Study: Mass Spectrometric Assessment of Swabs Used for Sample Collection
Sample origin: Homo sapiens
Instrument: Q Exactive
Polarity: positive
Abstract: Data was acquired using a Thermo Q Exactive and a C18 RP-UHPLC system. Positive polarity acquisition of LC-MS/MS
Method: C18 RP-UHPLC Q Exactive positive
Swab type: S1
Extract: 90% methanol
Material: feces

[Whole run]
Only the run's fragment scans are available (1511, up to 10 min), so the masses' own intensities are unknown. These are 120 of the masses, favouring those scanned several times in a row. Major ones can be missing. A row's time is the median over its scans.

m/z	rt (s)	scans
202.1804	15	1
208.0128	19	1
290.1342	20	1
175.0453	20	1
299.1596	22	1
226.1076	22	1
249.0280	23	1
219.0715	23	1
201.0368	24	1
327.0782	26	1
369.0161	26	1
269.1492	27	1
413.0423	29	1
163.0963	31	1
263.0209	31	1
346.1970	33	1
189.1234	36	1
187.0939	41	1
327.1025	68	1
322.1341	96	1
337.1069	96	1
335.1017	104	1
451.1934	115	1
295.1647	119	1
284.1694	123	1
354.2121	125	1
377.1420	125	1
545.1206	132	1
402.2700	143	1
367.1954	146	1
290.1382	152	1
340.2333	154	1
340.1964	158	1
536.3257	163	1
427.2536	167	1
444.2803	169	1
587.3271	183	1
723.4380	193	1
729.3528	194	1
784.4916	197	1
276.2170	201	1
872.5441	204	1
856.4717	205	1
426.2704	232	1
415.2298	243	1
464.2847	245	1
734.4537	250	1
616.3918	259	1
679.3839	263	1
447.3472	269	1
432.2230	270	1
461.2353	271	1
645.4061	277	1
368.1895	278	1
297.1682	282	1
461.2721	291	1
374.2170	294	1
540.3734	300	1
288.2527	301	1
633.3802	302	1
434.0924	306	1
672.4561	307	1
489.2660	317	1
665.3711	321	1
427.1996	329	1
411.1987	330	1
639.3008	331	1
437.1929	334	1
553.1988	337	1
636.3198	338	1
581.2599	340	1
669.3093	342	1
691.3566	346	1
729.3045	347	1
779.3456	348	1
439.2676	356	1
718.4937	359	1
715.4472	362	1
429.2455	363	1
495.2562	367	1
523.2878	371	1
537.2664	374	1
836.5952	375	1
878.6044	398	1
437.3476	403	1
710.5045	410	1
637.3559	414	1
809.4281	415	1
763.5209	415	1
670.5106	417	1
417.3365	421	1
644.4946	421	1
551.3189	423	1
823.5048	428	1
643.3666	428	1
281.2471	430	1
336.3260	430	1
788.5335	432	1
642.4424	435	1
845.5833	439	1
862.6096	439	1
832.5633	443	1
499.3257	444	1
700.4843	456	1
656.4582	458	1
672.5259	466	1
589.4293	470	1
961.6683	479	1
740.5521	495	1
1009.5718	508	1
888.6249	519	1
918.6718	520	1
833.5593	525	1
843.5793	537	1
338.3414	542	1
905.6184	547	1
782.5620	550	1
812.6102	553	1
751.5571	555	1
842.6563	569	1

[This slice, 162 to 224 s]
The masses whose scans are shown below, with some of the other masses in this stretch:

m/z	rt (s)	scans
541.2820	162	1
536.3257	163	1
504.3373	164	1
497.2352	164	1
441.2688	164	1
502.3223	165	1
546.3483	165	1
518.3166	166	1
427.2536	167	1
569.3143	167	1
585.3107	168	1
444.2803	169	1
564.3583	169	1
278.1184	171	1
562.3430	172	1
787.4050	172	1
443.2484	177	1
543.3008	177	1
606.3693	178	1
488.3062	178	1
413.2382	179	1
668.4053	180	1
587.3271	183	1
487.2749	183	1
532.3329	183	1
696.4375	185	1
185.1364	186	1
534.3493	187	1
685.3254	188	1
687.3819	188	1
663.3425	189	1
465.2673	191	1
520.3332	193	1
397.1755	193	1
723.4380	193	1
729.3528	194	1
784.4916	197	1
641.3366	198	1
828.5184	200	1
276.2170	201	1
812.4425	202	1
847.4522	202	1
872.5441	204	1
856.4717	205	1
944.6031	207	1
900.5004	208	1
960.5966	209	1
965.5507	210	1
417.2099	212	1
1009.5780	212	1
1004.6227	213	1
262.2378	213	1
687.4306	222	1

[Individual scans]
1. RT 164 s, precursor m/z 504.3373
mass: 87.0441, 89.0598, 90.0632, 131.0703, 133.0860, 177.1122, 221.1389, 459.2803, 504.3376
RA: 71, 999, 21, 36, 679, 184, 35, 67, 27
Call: [M+NH4]+ of C22H46O11; best candidate, uncertain: CCOCCOCCOCCOCCOCCOCCOCCOCCOCCOCCO. Class: Organooxygen compounds.
Ranked candidates for C22H46O11 [M+NH4]+:
CCOCCOCCOCCOCCOCCOCCOCCOCCOCCOCCO: 0.64
OCCOCCOCCOCCOCCCCOCCOCCOCCOCCOCCO: 0.03
other: 0.33
Peaks:
504.3376: C22H50NO11+ (precursor)
459.2803: C20H43O11+ loss of C2H7N
177.1122: C8H17O4+
89.0598: C4H9O2+
87.0441: C4H7O2+

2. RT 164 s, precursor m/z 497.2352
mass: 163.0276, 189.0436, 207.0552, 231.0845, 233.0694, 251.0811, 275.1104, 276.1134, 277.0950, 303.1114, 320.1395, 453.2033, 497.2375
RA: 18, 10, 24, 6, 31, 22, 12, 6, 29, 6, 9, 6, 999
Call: Ion formula probably C26H35F2O7+. A better scan would help confirm this.

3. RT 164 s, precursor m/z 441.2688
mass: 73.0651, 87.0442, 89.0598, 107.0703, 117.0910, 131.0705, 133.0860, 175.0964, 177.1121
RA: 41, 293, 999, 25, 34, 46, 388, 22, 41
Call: Ion formula C20H41O10+; adduct and structure open. Class: Organooxygen compounds.
Ranked candidates:
decaethylene glycol, OCCOCCOCCOCCOCCOCCOCCOCCOCCOCCO as [M+H-H2O]+: 0.20
CCOCCOCCOCCOCCOCCOCCOCCOCCC(=O)OC as [M+H]+: 0.10
C=COCCOCCOCCOCCOCCOCCOCCOCCOCCO as [M+H]+ (in silico): 0.07
1,4,7,10,13,16,19,22,25,28-decaoxacyclotriacontane, C1COCCOCCOCCOCCOCCOCCOCCOCCOCCO1 as [M+H]+: 0.05
other: 0.58
Peaks:
177.1121: C8H17O4+
131.0705: C6H11O3+
89.0598: C4H9O2+
87.0442: C4H7O2+
73.0651: C4H9O+

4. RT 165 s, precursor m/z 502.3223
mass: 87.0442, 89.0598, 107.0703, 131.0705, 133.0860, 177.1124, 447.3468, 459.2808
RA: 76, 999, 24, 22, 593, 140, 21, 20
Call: Ion formula C22H48NO11+; adduct and structure open.
Ranked candidates:
NCCOCCOCCOCCOCCOCCOCCOCCOCCOCCOCCO as [M+H]+: 0.14
C=COCCOCCOCCOCCOCCOCCOCCOCCOCCOCCO as [M+NH4]+: 0.14
1,4,7,10,13,16,19,22,25,28,31-undecaoxacyclotritriacontane, C1COCCOCCOCCOCCOCCOCCOCCOCCOCCOCCO1 as [M+NH4]+: 0.06
CC(C)(C)OC(=O)COCCOCCOCCOCCOCCOCCOCCOCCO as [M+NH4]+: 0.03
other: 0.63
Peaks:
177.1124: C8H17O4+
89.0598: C4H9O2+
87.0442: C4H7O2+

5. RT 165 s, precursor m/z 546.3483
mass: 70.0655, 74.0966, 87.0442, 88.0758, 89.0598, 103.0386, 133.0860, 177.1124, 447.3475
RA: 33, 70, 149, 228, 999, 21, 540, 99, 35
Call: Tentatively NCCOCCOCCOCCOCCOCCOCCOCCOCCOCCOCCOCCO or a related isomer (C24H51NO12, [M+H]+).
Ranked candidates for C24H51NO12 [M+H]+:
NCCOCCOCCOCCOCCOCCOCCOCCOCCOCCOCCOCCO: 0.35
other: 0.65
Peaks:
177.1124: C8H17O4+
89.0598: C4H9O2+
88.0758: C4H10NO+
87.0442: C4H7O2+
74.0966: C4H12N+

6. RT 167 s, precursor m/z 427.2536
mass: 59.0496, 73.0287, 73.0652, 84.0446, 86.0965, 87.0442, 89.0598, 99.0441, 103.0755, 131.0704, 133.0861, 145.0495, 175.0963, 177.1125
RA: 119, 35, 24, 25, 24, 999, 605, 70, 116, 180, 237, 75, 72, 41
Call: Likely formula C19H38O10 ([M+H]+, ion C19H39O10+).
Ranked candidates for C19H38O10 [M+H]+:
COCCOCCOCCOCCOCCOCCOCCOCCC(=O)OC: 0.30
CCOC(=O)CCOCCOCCOCCOCCOCCOCCOCCO: 0.03
other: 0.67
Peaks:
177.1125: C8H17O4+
175.0963: C8H15O4+
145.0495: C6H9O4+
131.0704: C6H11O3+
103.0755: C5H11O2+
99.0441: C5H7O2+
89.0598: C4H9O2+
87.0442: C4H7O2+
59.0496: C3H7O+

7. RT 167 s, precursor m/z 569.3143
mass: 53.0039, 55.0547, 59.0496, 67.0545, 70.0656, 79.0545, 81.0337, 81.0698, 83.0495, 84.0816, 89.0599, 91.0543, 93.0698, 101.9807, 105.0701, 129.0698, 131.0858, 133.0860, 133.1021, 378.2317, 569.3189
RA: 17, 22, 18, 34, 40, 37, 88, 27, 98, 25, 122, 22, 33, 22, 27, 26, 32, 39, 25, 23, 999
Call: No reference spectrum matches. Formula: undetermined. Fragments with one fitting formula: 131.0858 C10H11+, 129.0698 C10H9+, 105.0701 C8H9+, 93.0698 C7H9+, 91.0543 C7H7+, 89.0599 C4H9O2+, 84.0816 C5H10N+, 83.0495 C5H7O+, 81.0698 C6H9+, 81.0337 C5H5O+, 79.0545 C6H7+, 70.0656 C4H8N+, 67.0545 C5H7+, 59.0496 C3H7O+, 55.0547 C4H7+.

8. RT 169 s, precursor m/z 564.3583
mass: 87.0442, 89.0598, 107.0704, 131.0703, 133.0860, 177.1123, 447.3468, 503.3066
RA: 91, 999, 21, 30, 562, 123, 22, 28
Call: Formula C24H50O13, ion [M+NH4]+. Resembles dodecaethylene glycol (OCCOCCOCCOCCOCCOCCOCCOCCOCCOCCOCCOCCO) but not peak for peak; possibly an isomer. (Organic oxygen compounds > Organooxygen compounds).
Peaks:
503.3066: C22H47O12+ loss of C2H7NO
177.1123: C8H17O4+
131.0703: C6H11O3+
89.0598: C4H9O2+
87.0442: C4H7O2+

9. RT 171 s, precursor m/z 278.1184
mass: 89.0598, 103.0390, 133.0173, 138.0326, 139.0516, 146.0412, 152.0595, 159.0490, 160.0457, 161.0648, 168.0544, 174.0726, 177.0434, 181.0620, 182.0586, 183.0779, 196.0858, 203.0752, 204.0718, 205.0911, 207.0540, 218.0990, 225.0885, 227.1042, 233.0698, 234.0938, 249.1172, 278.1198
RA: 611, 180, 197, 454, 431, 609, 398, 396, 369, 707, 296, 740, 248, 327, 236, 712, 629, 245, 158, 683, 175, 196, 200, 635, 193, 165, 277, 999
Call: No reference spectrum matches. Formula: undetermined. Fragments with one fitting formula: 103.0390 C4H7O3+, 89.0598 C4H9O2+.

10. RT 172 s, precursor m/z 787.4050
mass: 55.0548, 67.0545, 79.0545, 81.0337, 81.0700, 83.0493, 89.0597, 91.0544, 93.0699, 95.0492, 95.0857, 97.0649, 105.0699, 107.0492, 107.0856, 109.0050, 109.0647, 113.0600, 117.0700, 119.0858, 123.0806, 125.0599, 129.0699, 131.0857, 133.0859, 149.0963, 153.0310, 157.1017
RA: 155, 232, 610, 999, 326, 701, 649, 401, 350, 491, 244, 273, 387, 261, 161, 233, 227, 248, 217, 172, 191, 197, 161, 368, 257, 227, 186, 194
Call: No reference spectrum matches. Formula: undetermined. Fragments with one fitting formula: 157.1017 C12H13+, 149.0963 C10H13O+, 131.0857 C10H11+, 129.0699 C10H9+, 125.0599 C7H9O2+, 123.0806 C8H11O+, 119.0858 C9H11+, 117.0700 C9H9+, 113.0600 C6H9O2+, 109.0647 C7H9O+, 107.0856 C8H11+, 107.0492 C7H7O+, 105.0699 C8H9+, 97.0649 C6H9O+, 95.0857 C7H11+, 95.0492 C6H7O+, 93.0699 C7H9+, 91.0544 C7H7+, 89.0597 C4H9O2+, 83.0493 C5H7O+, 81.0700 C6H9+, 81.0337 C5H5O+, 79.0545 C6H7+, 67.0545 C5H7+, 55.0548 C4H7+.

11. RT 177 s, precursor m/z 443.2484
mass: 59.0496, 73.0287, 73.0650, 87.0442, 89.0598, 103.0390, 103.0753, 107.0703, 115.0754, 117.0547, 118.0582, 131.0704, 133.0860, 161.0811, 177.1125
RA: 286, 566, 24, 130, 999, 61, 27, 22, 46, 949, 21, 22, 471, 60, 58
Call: Likely formula C19H38O11 ([M+H]+, ion C19H39O11+). Class: Carboxylic acids and derivatives.
Ranked candidates for C19H38O11 [M+H]+:
COC(=O)COCCOCCOCCOCCOCCOCCOCCOCCO: 0.43
O=C(O)CCOCCOCCOCCOCCOCCOCCOCCOCCO: 0.10
other: 0.47
Peaks:
177.1125: C8H17O4+
161.0811: C7H13O4+
117.0547: C5H9O3+
115.0754: C6H11O2+
103.0390: C4H7O3+
89.0598: C4H9O2+
87.0442: C4H7O2+
73.0287: C3H5O2+
59.0496: C3H7O+

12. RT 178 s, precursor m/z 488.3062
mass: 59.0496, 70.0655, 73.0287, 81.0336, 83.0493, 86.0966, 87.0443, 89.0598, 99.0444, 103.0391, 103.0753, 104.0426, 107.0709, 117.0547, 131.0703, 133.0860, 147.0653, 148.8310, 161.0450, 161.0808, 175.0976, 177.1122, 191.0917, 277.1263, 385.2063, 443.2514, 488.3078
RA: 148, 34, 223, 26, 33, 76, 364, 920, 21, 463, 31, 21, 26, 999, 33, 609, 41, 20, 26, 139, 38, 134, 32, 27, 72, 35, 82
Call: Likely formula C21H42O11 ([M+NH4]+, ion C21H46NO11+). Class: Carboxylic acids and derivatives.
Ranked candidates for C21H42O11 [M+NH4]+:
CCOCCOCCOCCOCCOCCOCCOCCOCCOCC(=O)OC: 0.40
CCOC(=O)CCOCCOCCOCCOCCOCCOCCOCCOCCO: 0.25
other: 0.35
Peaks:
488.3078: C21H46NO11+ (precursor)
385.2063: C16H33O10+
177.1122: C8H17O4+
161.0808: C7H13O4+
147.0653: C6H11O4+
117.0547: C5H9O3+
103.0391: C4H7O3+
89.0598: C4H9O2+
87.0443: C4H7O2+
73.0287: C3H5O2+
59.0496: C3H7O+

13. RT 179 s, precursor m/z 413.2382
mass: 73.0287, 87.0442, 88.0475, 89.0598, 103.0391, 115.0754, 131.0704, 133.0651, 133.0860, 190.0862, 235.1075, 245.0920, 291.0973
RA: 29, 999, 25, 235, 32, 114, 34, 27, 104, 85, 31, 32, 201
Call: Likely formula C18H36O10 ([M+H]+, ion C18H37O10+).
Ranked candidates for C18H36O10 [M+H]+:
CC(=O)OCCOCCOCCOCCOCCOCCOCCOCCO (in silico): 0.15
OCCOCCOCCOC=COCCOCCOCCOCCOCCO: 0.08
COC(=O)CCOCCOCCOCCOCCOCCOCCOCCO: 0.07
other: 0.70
Peaks:
115.0754: C6H11O2+
89.0598: C4H9O2+
87.0442: C4H7O2+

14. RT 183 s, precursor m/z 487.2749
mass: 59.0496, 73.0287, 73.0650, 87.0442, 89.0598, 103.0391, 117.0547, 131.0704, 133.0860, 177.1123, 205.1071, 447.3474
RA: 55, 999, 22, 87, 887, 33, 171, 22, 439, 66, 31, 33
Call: Ion formula probably C21H43O12+.
Ranked candidates for C21H42O12 [M+H]+:
O=COCCOCCOCCOCCOCCOCCOCCOCCOCCOCCO (in silico): 0.14
other: 0.86
Peaks:
177.1123: C8H17O4+
117.0547: C5H9O3+
89.0598: C4H9O2+
87.0442: C4H7O2+
73.0287: C3H5O2+
59.0496: C3H7O+

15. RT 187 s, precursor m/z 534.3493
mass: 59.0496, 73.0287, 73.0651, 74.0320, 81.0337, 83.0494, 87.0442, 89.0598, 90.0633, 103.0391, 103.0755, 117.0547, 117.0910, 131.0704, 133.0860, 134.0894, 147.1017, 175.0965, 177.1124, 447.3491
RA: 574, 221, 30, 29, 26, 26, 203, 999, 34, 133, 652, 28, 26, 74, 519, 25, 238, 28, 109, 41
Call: [M+NH4]+ of C23H48O12, probably COCCOCCOCCOCCOCCOCCOCCOCCOCCOCCOCCO. Class: Organooxygen compounds.
Ranked candidates for C23H48O12 [M+NH4]+:
COCCOCCOCCOCCOCCOCCOCCOCCOCCOCCOCCO: 0.72
other: 0.28
Peaks:
177.1124: C8H17O4+
147.1017: C7H15O3+ from *CCOCCOCCOC
131.0704: C6H11O3+
103.0755: C5H11O2+ from *CCOCCOC
103.0391: C4H7O3+
89.0598: C4H9O2+
87.0442: C4H7O2+
73.0287: C3H5O2+
59.0496: C3H7O+

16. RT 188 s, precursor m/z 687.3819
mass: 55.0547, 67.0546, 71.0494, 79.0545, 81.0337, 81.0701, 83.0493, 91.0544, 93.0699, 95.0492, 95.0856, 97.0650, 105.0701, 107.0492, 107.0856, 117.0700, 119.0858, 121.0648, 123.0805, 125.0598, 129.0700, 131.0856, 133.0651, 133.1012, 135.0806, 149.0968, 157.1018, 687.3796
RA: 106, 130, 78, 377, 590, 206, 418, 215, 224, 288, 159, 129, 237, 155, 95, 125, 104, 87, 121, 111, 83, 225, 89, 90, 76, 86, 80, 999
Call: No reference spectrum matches. Tentative formulas, best first: C49H51O3+ 0.08. Fragments with one fitting formula: 157.1018 C12H13+, 149.0968 C10H13O+, 135.0806 C9H11O+, 131.0856 C10H11+, 129.0700 C10H9+, 125.0598 C7H9O2+, 123.0805 C8H11O+, 121.0648 C8H9O+, 119.0858 C9H11+, 117.0700 C9H9+, 107.0856 C8H11+, 107.0492 C7H7O+, 105.0701 C8H9+, 97.0650 C6H9O+, 95.0856 C7H11+, 95.0492 C6H7O+, 93.0699 C7H9+, 91.0544 C7H7+, 83.0493 C5H7O+, 81.0701 C6H9+, 81.0337 C5H5O+, 79.0545 C6H7+, 71.0494 C4H7O+, 67.0546 C5H7+, 55.0547 C4H7+.

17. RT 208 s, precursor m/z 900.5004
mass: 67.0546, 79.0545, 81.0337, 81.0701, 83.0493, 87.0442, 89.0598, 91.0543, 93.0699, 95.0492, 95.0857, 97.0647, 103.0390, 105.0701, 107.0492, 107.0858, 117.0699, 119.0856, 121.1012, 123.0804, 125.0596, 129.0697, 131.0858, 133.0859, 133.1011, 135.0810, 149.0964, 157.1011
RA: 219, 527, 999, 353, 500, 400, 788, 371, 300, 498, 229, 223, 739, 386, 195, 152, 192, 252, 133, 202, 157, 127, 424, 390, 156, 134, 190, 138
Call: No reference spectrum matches. Formula: undetermined. Fragments with one fitting formula: 157.1011 C12H13+, 149.0964 C10H13O+, 135.0810 C9H11O+, 131.0858 C10H11+, 129.0697 C10H9+, 125.0596 C7H9O2+, 123.0804 C8H11O+, 121.1012 C9H13+, 119.0856 C9H11+, 117.0699 C9H9+, 107.0858 C8H11+, 107.0492 C7H7O+, 105.0701 C8H9+, 103.0390 C4H7O3+, 97.0647 C6H9O+, 95.0857 C7H11+, 95.0492 C6H7O+, 93.0699 C7H9+, 91.0543 C7H7+, 89.0598 C4H9O2+, 87.0442 C4H7O2+, 83.0493 C5H7O+, 81.0701 C6H9+, 81.0337 C5H5O+, 79.0545 C6H7+, 67.0546 C5H7+.

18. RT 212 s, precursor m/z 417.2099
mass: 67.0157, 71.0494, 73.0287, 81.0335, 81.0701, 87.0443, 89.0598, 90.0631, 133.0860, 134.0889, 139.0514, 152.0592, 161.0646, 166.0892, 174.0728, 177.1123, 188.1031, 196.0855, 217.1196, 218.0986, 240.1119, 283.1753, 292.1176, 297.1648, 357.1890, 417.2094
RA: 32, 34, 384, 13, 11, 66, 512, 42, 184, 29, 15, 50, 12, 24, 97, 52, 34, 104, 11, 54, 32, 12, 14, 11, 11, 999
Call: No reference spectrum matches. Formula: undetermined. Fragments with one fitting formula: 89.0598 C4H9O2+, 87.0443 C4H7O2+, 73.0287 C3H5O2+, 71.0494 C4H7O+.

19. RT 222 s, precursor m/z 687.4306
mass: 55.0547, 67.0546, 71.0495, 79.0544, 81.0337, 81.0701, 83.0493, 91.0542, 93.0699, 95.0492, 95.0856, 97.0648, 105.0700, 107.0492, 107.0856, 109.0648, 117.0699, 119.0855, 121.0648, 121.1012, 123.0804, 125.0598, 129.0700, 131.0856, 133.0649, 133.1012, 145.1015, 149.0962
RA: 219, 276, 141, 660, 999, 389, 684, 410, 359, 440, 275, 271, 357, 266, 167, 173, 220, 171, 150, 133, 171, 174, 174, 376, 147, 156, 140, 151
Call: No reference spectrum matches. Tentative formulas, best first: C36H63O12+ 0.66. Top candidate: [M+H]+ of C36H62O12. If C36H63O12+: assigned product ions: 149.0962 C10H13O+, 145.1015 C11H13+, 133.0649 C9H9O+, 131.0856 C10H11+, 129.0700 C10H9+, 125.0598 C7H9O2+, 123.0804 C8H11O+, 121.1012 C9H13+, 121.0648 C8H9O+, 119.0855 C9H11+, 117.0699 C9H9+, 109.0648 C7H9O+, 107.0856 C8H11+, 107.0492 C7H7O+, 105.0700 C8H9+, 97.0648 C6H9O+, 95.0856 C7H11+, 95.0492 C6H7O+, 93.0699 C7H9+, 91.0542 C7H7+, 83.0493 C5H7O+, 81.0701 C6H9+, 81.0337 C5H5O+, 79.0544 C6H7+, 71.0495 C4H7O+, 67.0546 C5H7+, 55.0547 C4H7+.

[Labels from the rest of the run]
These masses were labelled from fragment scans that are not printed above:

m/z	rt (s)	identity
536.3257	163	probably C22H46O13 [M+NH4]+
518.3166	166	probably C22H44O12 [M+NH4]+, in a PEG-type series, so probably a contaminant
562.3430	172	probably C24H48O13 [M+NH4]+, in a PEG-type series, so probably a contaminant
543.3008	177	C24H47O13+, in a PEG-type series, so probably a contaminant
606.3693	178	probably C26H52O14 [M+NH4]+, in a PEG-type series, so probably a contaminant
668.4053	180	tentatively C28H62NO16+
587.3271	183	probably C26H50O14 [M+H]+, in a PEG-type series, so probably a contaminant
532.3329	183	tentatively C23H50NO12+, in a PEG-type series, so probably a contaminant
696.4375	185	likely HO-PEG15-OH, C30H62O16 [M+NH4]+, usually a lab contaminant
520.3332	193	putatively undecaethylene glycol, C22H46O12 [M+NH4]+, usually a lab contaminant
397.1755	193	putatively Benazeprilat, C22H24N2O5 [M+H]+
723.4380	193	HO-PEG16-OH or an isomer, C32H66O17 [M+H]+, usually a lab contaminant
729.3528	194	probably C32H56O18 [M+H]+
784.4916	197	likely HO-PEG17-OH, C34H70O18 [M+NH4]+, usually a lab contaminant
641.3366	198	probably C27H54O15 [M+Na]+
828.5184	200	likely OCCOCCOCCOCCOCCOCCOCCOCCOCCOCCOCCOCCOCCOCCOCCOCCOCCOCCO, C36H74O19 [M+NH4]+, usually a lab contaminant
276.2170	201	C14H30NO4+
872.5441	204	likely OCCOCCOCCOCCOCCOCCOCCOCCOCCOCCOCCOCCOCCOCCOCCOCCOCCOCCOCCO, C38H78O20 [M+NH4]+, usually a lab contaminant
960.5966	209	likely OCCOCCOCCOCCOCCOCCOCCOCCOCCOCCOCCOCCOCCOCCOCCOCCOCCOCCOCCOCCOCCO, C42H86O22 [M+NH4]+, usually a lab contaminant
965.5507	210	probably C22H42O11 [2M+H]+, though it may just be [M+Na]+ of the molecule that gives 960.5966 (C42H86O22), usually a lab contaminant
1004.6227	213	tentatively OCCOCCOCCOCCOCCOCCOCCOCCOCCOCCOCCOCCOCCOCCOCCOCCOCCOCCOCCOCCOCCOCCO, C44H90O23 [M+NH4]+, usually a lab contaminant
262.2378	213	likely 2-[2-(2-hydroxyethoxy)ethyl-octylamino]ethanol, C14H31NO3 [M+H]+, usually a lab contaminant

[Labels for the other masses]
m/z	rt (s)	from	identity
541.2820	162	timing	probably [M+Na]+ of the molecule that gives 536.3257 (C22H46O13)
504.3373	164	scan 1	tentatively CCOCCOCCOCCOCCOCCOCCOCCOCCOCCOCCO, C22H46O11 [M+NH4]+, usually a lab contaminant
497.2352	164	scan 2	tentatively C26H35F2O7+
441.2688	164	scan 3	C20H41O10+
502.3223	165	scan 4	C22H48NO11+
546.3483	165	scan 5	tentatively NCCOCCOCCOCCOCCOCCOCCOCCOCCOCCOCCOCCO or an isomer, C24H51NO12 [M+H]+, usually a lab contaminant
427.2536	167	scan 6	probably C19H38O10 [M+H]+
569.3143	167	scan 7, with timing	probably [M+Na]+ of the molecule that gives 564.3583 (tentatively dodecaethylene glycol or an isomer), usually a lab contaminant
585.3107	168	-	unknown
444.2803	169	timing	probably [M+NH4]+ of the molecule that gives 427.2536 (C19H38O10)
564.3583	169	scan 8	tentatively dodecaethylene glycol or an isomer, C24H50O13 [M+NH4]+, usually a lab contaminant
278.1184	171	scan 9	unknown
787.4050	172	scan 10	unknown
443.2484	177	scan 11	probably C19H38O11 [M+H]+, in a PEG-type series, so probably a contaminant
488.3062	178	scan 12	probably C21H42O11 [M+NH4]+, in a PEG-type series, so probably a contaminant
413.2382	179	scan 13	probably C18H36O10 [M+H]+
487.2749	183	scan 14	tentatively C21H43O12+, in a PEG-type series, so probably a contaminant
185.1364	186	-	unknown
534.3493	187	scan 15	likely COCCOCCOCCOCCOCCOCCOCCOCCOCCOCCOCCO, C23H48O12 [M+NH4]+, usually a lab contaminant
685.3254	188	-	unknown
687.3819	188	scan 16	unknown
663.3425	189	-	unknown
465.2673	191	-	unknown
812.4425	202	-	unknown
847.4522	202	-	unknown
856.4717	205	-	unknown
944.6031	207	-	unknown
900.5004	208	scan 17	unknown
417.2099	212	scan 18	unknown
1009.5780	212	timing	probably [M+Na]+ of the molecule that gives 1004.6227 (C44H90O23), usually a lab contaminant
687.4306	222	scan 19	unknown

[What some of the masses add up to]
- At 163 s, 2 masses probably come from one molecule, C22H46O13: 536.3257 [M+NH4]+ and 541.2820 [M+Na]+.
- At 167 s, 2 masses probably come from one molecule, C19H38O10: 427.2536 [M+H]+ and 444.2803 [M+NH4]+.
- At 169 s, 2 masses probably come from one molecule, tentatively dodecaethylene glycol or an isomer (C24H50O13), usually a lab contaminant: 564.3583 [M+NH4]+ and 569.3143 [M+Na]+.
- At 213 s, 2 masses probably come from one molecule, tentatively OCCOCCOCCOCCOCCOCCOCCOCCOCCOCCOCCOCCOCCOCCOCCOCCOCCOCCOCCOCCOCCOCCO (C44H90O23), usually a lab contaminant: 1004.6227 [M+NH4]+ and 1009.5780 [M+Na]+.